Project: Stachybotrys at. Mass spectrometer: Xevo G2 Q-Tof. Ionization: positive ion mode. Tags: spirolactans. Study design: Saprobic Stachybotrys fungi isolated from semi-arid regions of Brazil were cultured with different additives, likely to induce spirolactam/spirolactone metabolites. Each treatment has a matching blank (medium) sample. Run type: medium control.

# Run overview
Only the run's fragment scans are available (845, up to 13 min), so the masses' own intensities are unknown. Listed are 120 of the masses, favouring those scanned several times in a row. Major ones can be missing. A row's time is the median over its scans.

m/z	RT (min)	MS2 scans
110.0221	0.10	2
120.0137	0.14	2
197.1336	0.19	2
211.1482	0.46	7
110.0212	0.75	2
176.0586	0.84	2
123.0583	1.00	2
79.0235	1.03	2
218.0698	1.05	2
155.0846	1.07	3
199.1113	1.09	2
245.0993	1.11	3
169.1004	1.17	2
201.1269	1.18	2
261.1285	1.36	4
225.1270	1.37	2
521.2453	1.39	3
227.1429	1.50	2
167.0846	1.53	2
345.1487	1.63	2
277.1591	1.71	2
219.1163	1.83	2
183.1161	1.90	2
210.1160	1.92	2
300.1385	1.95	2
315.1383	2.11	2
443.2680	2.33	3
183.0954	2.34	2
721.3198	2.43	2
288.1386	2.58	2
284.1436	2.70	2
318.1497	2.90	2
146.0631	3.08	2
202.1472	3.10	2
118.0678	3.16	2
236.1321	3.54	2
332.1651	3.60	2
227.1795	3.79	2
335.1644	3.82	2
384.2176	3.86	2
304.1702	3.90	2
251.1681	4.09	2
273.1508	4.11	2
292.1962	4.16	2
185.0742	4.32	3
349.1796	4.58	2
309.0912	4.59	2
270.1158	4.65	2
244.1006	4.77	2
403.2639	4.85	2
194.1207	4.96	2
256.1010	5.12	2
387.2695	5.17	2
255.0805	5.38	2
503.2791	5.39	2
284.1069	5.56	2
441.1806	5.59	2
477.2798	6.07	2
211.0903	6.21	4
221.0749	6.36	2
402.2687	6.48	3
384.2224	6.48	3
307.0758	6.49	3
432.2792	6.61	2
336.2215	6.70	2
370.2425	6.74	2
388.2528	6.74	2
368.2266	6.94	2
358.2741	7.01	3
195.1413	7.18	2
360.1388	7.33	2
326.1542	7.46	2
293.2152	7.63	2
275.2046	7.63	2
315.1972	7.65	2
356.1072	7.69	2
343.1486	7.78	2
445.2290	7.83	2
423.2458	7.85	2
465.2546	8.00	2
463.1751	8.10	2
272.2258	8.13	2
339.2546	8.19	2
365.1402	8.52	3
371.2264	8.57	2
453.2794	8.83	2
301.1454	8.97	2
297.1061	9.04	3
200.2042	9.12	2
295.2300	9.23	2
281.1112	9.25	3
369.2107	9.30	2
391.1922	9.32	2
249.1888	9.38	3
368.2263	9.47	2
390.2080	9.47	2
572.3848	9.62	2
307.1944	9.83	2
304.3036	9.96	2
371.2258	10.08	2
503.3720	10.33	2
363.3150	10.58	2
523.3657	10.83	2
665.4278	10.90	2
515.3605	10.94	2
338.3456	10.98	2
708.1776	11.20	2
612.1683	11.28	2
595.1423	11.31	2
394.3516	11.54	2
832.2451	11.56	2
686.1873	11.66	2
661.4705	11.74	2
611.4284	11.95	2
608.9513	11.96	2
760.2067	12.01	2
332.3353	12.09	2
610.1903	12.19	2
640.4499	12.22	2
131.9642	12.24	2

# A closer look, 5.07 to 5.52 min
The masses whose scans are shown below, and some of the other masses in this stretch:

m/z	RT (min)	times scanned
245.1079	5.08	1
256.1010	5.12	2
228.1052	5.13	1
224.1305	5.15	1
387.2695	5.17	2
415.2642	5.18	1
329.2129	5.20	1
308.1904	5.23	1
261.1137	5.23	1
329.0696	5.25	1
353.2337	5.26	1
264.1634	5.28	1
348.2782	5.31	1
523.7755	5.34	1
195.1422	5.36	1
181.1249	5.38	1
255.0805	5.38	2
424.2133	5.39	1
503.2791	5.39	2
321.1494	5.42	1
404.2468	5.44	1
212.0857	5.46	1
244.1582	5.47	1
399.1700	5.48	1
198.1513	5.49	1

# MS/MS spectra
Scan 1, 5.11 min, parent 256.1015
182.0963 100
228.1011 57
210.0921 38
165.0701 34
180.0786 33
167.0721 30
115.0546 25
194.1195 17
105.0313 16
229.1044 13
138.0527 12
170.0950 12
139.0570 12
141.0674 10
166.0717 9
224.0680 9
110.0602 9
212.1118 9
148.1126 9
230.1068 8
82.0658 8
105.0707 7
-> [M+H]+ of C15H13NO3; best candidate, uncertain: O=Cc1ccc2n1C(Cc1ccccc1)C(=O)OC2.
Chance of each structure for C15H13NO3 [M+H]+:
O=Cc1ccc2n1C(Cc1ccccc1)C(=O)OC2 (58%)
O=C(O)Cc1cc2c([nH]1)C(=O)c1ccccc1CC2 (4%)
not listed (38%)
Peaks:
m/z 82.0658 C5H8N+
m/z 105.0707 C8H9+
m/z 110.0602 C6H8NO+
m/z 115.0546 C9H7+
m/z 165.0701 C13H9+ loss of C2H5NO3
m/z 167.0721 C12H9N+•
m/z 170.0950 C12H12N+ loss of C3H2O3
m/z 182.0963 C13H12N+ loss of C2H2O3
m/z 210.0921 C14H12NO+ loss of CH2O2
m/z 228.1011 C14H14NO2+ loss of CO

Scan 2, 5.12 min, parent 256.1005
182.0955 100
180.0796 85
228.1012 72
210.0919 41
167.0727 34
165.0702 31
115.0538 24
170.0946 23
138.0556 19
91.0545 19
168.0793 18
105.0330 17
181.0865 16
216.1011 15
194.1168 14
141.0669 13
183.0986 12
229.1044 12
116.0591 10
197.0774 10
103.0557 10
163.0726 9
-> [M+H]+ of C15H13NO3; best candidate, uncertain: O=Cc1ccc2n1C(Cc1ccccc1)C(=O)OC2.
Chance of each structure for C15H13NO3 [M+H]+:
O=Cc1ccc2n1C(Cc1ccccc1)C(=O)OC2 (58%)
O=C(O)Cc1cc2c([nH]1)C(=O)c1ccccc1CC2 (4%)
not listed (38%)
Peaks:
m/z 91.0545 C7H7+
m/z 105.0330 C7H5O+
m/z 115.0538 C9H7+
m/z 138.0556 C7H8NO2+
m/z 165.0702 C13H9+ loss of C2H5NO3
m/z 167.0727 C12H9N+•
m/z 168.0793 C12H10N+ loss of C3H4O3
m/z 180.0796 C13H10N+ loss of C2H4O3
m/z 182.0955 C13H12N+ loss of C2H2O3
m/z 210.0919 C14H12NO+ loss of CH2O2
m/z 228.1012 C14H14NO2+ loss of CO

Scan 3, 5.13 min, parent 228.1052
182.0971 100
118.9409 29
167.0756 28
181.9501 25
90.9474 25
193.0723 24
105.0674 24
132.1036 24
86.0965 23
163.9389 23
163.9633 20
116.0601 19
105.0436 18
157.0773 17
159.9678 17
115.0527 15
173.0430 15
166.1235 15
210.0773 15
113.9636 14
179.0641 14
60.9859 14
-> Tentative formulas, best first: C14H14NO2+ 0.11. Precursor loses CH2O2 to 182.0971. By mass alone: 86.0965 C5H12N+. Commonly read as 86.0965 (leucine or isoleucine immonium), though other structures fit.

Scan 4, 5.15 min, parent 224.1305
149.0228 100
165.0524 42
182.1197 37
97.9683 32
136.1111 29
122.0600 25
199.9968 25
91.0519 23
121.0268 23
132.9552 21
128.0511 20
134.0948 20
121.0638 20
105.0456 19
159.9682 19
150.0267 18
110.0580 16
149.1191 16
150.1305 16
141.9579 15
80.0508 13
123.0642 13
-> Tentative composition C12H18NO3+. Much of the strong signal is not assigned to this ion.

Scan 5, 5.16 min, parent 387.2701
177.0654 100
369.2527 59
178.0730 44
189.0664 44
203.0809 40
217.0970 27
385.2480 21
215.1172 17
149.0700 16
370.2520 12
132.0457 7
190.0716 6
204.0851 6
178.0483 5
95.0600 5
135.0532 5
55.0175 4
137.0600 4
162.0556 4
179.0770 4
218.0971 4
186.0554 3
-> C23H35N2O3+; most likely C23H34N2O3 as [M+H]+. No structure assigned.
Peaks:
m/z 95.0600 C5H7N2+
m/z 149.0700 C8H9N2O+
m/z 177.0654 C9H9N2O2+
m/z 178.0483 C9H8NO3+
m/z 178.0730 C9H10N2O2+•
m/z 189.0664 C10H9N2O2+
m/z 203.0809 C11H11N2O2+
m/z 215.1172 C13H15N2O+
m/z 217.0970 C12H13N2O2+
m/z 369.2527 C23H33N2O2+ loss of H2O

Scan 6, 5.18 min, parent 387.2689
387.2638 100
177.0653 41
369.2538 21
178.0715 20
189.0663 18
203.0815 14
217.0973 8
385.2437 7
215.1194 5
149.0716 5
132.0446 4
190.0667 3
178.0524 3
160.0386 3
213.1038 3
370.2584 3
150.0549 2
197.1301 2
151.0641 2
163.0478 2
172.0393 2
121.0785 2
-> C23H35N2O3+; most likely C23H34N2O3 as [M+H]+. No structure assigned.
Peaks:
m/z 132.0446 C8H6NO+
m/z 149.0716 C8H9N2O+
m/z 150.0549 C8H8NO2+
m/z 160.0386 C9H6NO2+
m/z 177.0653 C9H9N2O2+
m/z 189.0663 C10H9N2O2+
m/z 203.0815 C11H11N2O2+
m/z 217.0973 C12H13N2O2+
m/z 369.2538 C23H33N2O2+ loss of H2O
m/z 387.2638 precursor

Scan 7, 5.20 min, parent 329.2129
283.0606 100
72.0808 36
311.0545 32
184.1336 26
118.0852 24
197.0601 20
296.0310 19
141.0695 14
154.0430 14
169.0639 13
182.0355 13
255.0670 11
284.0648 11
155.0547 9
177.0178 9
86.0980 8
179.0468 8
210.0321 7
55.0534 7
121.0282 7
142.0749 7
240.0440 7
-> By mass alone: 141.0695 C11H9+, 118.0852 C5H12NO2+, 72.0808 C4H10N+, 55.0534 C4H7+.

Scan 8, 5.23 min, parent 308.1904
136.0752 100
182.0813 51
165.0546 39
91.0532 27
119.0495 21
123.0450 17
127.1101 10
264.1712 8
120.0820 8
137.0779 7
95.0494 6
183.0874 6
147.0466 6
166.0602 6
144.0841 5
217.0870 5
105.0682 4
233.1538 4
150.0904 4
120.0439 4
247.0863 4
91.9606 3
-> Tentative composition C17H26NO4+. This scan alone may not settle the call.
Chance of each structure for C17H25NO4 [M+H]+:
Tyr-C8:0, CCCCCCCC(=O)NC(Cc1ccc(O)cc1)C(=O)O (16%)
not listed (84%)
Peaks:
m/z 91.0532 C7H7+
m/z 95.0494 C6H7O+
m/z 119.0495 C8H7O+
m/z 136.0752 C8H10NO+
m/z 150.0904 C9H12NO+
m/z 165.0546 C9H9O3+
m/z 182.0813 C9H12NO3+
m/z 233.1538 C15H21O2+ loss of C2H5NO2

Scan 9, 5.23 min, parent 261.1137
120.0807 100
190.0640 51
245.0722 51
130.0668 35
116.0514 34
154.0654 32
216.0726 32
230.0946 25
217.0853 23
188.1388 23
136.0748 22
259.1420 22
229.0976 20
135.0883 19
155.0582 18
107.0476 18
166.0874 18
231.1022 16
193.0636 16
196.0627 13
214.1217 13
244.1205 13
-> By mass alone: 120.0807 C8H10N+. Commonly read as 120.0807 (phenylalanine immonium), though other structures fit.

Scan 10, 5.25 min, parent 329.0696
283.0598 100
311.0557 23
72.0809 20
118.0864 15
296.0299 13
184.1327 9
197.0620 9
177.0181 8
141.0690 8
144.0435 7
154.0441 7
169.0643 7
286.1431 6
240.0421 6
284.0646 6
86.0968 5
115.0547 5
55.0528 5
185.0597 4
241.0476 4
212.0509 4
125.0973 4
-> Tentative composition C17H13O7+.
Peaks:
m/z 115.0547 C9H7+
m/z 141.0690 C11H9+
m/z 169.0643 C12H9O+
m/z 177.0181 C9H5O4+
m/z 185.0597 C12H9O2+
m/z 241.0476 C14H9O4+ loss of C3H4O3
m/z 283.0598 C16H11O5+ loss of CH2O2
m/z 311.0557 C17H11O6+ loss of H2O

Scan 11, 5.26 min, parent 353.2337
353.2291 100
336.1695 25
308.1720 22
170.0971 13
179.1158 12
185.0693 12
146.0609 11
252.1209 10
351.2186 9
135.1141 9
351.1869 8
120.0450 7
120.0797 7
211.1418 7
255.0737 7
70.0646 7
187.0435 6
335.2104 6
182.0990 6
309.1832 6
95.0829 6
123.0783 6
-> Precursor loses C2H7N to 308.1720. By mass alone: 170.0971 C12H12N+, 70.0646 C4H8N+. Commonly read as 70.0646 (proline immonium), though other structures fit.

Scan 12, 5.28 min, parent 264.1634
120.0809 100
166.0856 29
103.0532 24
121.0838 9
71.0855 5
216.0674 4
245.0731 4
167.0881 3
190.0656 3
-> Tentatively 2-(4-methylpentanoylamino)-3-phenylpropanoic acid, CC(C)CCC(=O)NC(Cc1ccccc1)C(=O)O or a related isomer (C15H21NO3, [M+H]+). Class: Carboxylic acids and derivatives.
Peaks:
m/z 71.0855 C5H11+
m/z 103.0532 C8H7+
m/z 120.0809 C8H10N+
m/z 166.0856 C9H12NO2+ loss of C6H10O

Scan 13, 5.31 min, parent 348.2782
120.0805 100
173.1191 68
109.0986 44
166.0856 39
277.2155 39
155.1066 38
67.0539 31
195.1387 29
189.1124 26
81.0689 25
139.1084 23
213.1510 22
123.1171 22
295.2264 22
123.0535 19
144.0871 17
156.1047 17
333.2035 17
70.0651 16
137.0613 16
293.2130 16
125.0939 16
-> Tentative composition C18H38NO5+. The call may need more than this one scan.

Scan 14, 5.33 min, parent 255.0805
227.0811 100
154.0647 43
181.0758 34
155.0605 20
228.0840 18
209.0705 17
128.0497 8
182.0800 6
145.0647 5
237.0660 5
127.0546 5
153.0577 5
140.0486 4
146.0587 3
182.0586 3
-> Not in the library, but it fragments like 11-Hydroxycanthin-6-one (O=c1cccc2c1c1cc[nH]c3ccc(=O)n2c31) offset by +18.0106 = +H2O. Ion formula C14H11N2O3+. Likely change: water added: a hydrated form, or a less dehydrated ion of the same compound. The formula is firmer than the structure.
Peaks:
m/z 127.0546 C10H7+
m/z 128.0497 C9H6N+
m/z 140.0486 C10H6N+
m/z 145.0647 C10H9O+
m/z 154.0647 C11H8N+
m/z 155.0605 C10H7N2+
m/z 181.0758 C12H9N2+ loss of C2H2O3
m/z 182.0586 C12H8NO+ loss of C2H3NO2
m/z 209.0705 C13H9N2O+ loss of CH2O2
m/z 227.0811 C13H11N2O2+ loss of CO
m/z 237.0660 C14H9N2O2+ loss of H2O

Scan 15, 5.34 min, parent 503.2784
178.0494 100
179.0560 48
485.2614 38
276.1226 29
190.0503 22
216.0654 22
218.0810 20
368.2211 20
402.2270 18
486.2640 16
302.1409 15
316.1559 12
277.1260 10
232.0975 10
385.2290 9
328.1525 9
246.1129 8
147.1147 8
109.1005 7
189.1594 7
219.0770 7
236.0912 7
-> Tentative composition C27H39N2O7+.
Peaks:
m/z 109.1005 C8H13+
m/z 178.0494 C9H8NO3+
m/z 189.1594 C9H21N2O2+
m/z 190.0503 C10H8NO3+
m/z 216.0654 C12H10NO3+
m/z 218.0810 C12H12NO3+
m/z 219.0770 C11H11N2O3+
m/z 232.0975 C13H14NO3+
m/z 236.0912 C12H14NO4+
m/z 246.1129 C14H16NO3+
m/z 276.1226 C15H18NO4+
m/z 316.1559 C18H22NO4+
m/z 328.1525 C19H22NO4+
m/z 368.2211 C23H30NO3+
m/z 385.2290 C26H29N2O+
m/z 402.2270 C23H32NO5+
m/z 485.2614 C27H37N2O6+ loss of H2O

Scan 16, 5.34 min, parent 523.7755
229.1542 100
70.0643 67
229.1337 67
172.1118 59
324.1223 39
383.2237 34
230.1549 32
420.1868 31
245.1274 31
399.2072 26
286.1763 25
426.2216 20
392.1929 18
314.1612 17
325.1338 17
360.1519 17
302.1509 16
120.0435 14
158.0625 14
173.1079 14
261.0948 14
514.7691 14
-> By mass alone: 172.1118 C12H14N+, 70.0643 C4H8N+. Commonly read as 70.0643 (proline immonium), though other structures fit.

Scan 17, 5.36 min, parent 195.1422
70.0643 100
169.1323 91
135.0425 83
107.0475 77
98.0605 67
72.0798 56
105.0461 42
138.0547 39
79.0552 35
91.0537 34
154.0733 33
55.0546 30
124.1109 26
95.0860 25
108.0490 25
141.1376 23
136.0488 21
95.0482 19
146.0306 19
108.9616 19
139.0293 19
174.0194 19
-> Unassigned.

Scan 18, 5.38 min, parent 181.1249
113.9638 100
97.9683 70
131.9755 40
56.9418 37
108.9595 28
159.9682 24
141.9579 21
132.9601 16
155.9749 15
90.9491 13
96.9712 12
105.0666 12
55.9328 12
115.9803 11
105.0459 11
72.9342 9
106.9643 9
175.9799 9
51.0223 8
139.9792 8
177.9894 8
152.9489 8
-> Tentative composition C11H17O2+. This scan alone may not settle the call. Much of the strong signal is not assigned to this ion.

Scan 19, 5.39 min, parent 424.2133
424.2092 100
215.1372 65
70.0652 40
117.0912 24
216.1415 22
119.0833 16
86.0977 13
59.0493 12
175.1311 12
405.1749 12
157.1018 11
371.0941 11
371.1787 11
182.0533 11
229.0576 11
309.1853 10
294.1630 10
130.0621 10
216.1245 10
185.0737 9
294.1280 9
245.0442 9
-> Composition C23H31NNaO5+; not identified further. Another ion of the same compound would help confirm this.

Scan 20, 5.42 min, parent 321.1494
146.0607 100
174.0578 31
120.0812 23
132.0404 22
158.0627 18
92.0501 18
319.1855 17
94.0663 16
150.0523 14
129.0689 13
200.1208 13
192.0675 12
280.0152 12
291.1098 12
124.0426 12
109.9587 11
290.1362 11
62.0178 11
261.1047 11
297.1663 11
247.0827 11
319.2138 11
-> By mass alone: 129.0689 C10H9+, 120.0812 C8H10N+, 92.0501 C6H6N+. Commonly read as 120.0812 (phenylalanine immonium), though other structures fit.

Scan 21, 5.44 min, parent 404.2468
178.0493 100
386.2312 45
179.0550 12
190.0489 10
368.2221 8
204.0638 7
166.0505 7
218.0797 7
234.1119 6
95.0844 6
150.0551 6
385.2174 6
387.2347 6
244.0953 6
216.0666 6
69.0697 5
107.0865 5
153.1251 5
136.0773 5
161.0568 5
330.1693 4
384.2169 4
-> Tentatively Chartarutine A, CC(=CCc1c(O)cc2c(c1O)CNC2=O)CCC=C(C)CCC(O)C(C)(C)O or a related isomer (C23H33NO5, [M+H]+).
Chance of each structure for C23H33NO5 [M+H]+:
Chartarutine A, CC(=CCc1c(O)cc2c(c1O)CNC2=O)CCC=C(C)CCC(O)C(C)(C)O (17%)
CC(=CCCC1(C)Oc2c(c(O)cc3c2CNC3=O)CC1O)CCCC(C)(C)O (7%)
not listed (76%)
Peaks:
m/z 69.0697 C5H9+
m/z 95.0844 C7H11+
m/z 150.0551 C8H8NO2+
m/z 166.0505 C8H8NO3+
m/z 178.0493 C9H8NO3+
m/z 190.0489 C10H8NO3+
m/z 204.0638 C11H10NO3+
m/z 216.0666 C12H10NO3+
m/z 218.0797 C12H12NO3+
m/z 234.1119 C13H16NO3+
m/z 244.0953 C14H14NO3+
m/z 330.1693 C19H24NO4+ loss of C4H10O
m/z 368.2221 C23H30NO3+ loss of 2 H2O
m/z 386.2312 C23H32NO4+ loss of H2O

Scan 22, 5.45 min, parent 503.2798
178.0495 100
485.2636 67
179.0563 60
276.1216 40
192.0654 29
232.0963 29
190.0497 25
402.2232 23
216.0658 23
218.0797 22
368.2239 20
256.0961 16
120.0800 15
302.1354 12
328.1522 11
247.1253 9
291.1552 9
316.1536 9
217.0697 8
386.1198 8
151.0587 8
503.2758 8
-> Tentative composition C27H39N2O7+.
Peaks:
m/z 120.0800 C8H10N+
m/z 151.0587 C5H11O5+
m/z 178.0495 C9H8NO3+
m/z 179.0563 C9H9NO3+•
m/z 190.0497 C10H8NO3+
m/z 192.0654 C10H10NO3+
m/z 216.0658 C12H10NO3+
m/z 218.0797 C12H12NO3+
m/z 232.0963 C13H14NO3+
m/z 256.0961 C15H14NO3+
m/z 276.1216 C15H18NO4+
m/z 291.1552 C12H23N2O6+
m/z 302.1354 C14H22O7+•
m/z 316.1536 C18H22NO4+
m/z 328.1522 C19H22NO4+
m/z 368.2239 C26H28N2+•
m/z 485.2636 C27H37N2O6+ loss of H2O
m/z 503.2758 precursor

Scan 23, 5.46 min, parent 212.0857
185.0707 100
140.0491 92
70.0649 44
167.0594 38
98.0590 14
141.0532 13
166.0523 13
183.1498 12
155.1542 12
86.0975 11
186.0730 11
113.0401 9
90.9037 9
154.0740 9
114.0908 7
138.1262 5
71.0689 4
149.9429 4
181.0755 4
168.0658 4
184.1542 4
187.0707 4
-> C12H10N3O+; most likely C12H9N3O as [M+H]+. No structure assigned.
Chance of each structure for C12H9N3O [M+H]+:
9H-Pyrido[3,4-b]indole-1-carboxamide, NC(=O)c1nccc2c1[nH]c1ccccc12 (32%)
9H-pyrido[3,4-b]indole-3-carboxamide, NC(=O)c1cc2c(cn1)[nH]c1ccccc12 (11%)
1H-indeno[1,2-b]pyrazine-2-carboxamide, NC(=O)c1cnc2c3ccccc3cc-2[nH]1 (5%)
not listed (52%)
Peaks:
m/z 140.0491 C10H6N+ loss of C2H4N2O
m/z 166.0523 C11H6N2+•
m/z 167.0594 C11H7N2+ loss of CH3NO
m/z 185.0707 C11H9N2O+ loss of HCN

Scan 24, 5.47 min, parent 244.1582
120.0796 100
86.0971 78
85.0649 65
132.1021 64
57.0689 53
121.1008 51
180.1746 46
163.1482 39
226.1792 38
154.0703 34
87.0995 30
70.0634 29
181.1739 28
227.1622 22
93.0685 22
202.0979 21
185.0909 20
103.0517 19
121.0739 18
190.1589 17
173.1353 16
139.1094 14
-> Tentative formulas, best first: C12H22NO4+ 0.29. By mass alone: 163.1482 C12H19+, 121.1008 C9H13+, 86.0971 C5H12N+, 57.0689 C4H9+. Commonly read as 86.0971 (leucine or isoleucine immonium), though other structures fit.

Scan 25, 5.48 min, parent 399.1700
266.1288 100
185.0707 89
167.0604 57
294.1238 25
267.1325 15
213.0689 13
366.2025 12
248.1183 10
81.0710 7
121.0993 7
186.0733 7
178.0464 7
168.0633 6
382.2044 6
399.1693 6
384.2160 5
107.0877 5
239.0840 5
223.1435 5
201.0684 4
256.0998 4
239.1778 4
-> C20H23N4O5+; most likely C20H22N4O5 as [M+H]+. No structure assigned.
Chance of each structure for C20H22N4O5 [M+H]+:
CC(C)C(NC(=O)c1cc2c(cn1)[nH]c1ccccc12)C(=O)NC(CO)C(=O)O (in silico) (20%)
not listed (80%)
Peaks:
m/z 167.0604 C11H7N2+
m/z 178.0464 C4H8N3O5+
m/z 185.0707 C11H9N2O+
m/z 201.0684 C16H9+
m/z 213.0689 C17H9+
m/z 223.1435 C12H19N2O2+
m/z 239.1778 C18H23+
m/z 248.1183 C16H14N3+
m/z 266.1288 C16H16N3O+
m/z 294.1238 C17H16N3O2+
m/z 399.1693 precursor

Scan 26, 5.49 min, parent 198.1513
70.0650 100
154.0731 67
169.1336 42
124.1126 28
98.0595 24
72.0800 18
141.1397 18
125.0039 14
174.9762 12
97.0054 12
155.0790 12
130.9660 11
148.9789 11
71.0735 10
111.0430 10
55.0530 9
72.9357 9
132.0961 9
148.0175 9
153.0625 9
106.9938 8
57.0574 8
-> C11H20NO2+; most likely C11H19NO2 as [M+H]+. No structure assigned.

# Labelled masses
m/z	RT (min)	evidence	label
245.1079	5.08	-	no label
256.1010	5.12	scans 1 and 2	tentatively O=Cc1ccc2n1C(Cc1ccccc1)C(=O)OC2, C15H13NO3 [M+H]+
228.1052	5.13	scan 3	no label
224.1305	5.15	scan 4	tentatively C12H18NO3+ (the spectrum may be mixed)
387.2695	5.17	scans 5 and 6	probably C23H34N2O3 [M+H]+
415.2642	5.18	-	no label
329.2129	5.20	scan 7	no label
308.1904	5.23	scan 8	tentatively C17H26NO4+
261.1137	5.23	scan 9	no label
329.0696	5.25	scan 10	tentatively C17H13O7+
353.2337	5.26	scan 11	no label
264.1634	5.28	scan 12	tentatively 2-(4-methylpentanoylamino)-3-phenylpropanoic acid or an isomer, C15H21NO3 [M+H]+
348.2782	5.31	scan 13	tentatively C18H38NO5+
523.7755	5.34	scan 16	no label
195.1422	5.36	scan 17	no label
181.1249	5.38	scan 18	tentatively C11H17O2+ (the spectrum may be mixed)
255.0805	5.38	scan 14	C14H11N2O3+
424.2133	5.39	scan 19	probably C23H31NNaO5+
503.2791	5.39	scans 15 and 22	tentatively C27H39N2O7+
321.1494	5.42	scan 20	no label
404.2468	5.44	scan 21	tentatively Chartarutine A or an isomer, C23H33NO5 [M+H]+
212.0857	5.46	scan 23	probably C12H9N3O [M+H]+
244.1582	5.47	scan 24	no label
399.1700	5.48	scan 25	probably C20H22N4O5 [M+H]+
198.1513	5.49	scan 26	probably C11H19NO2 [M+H]+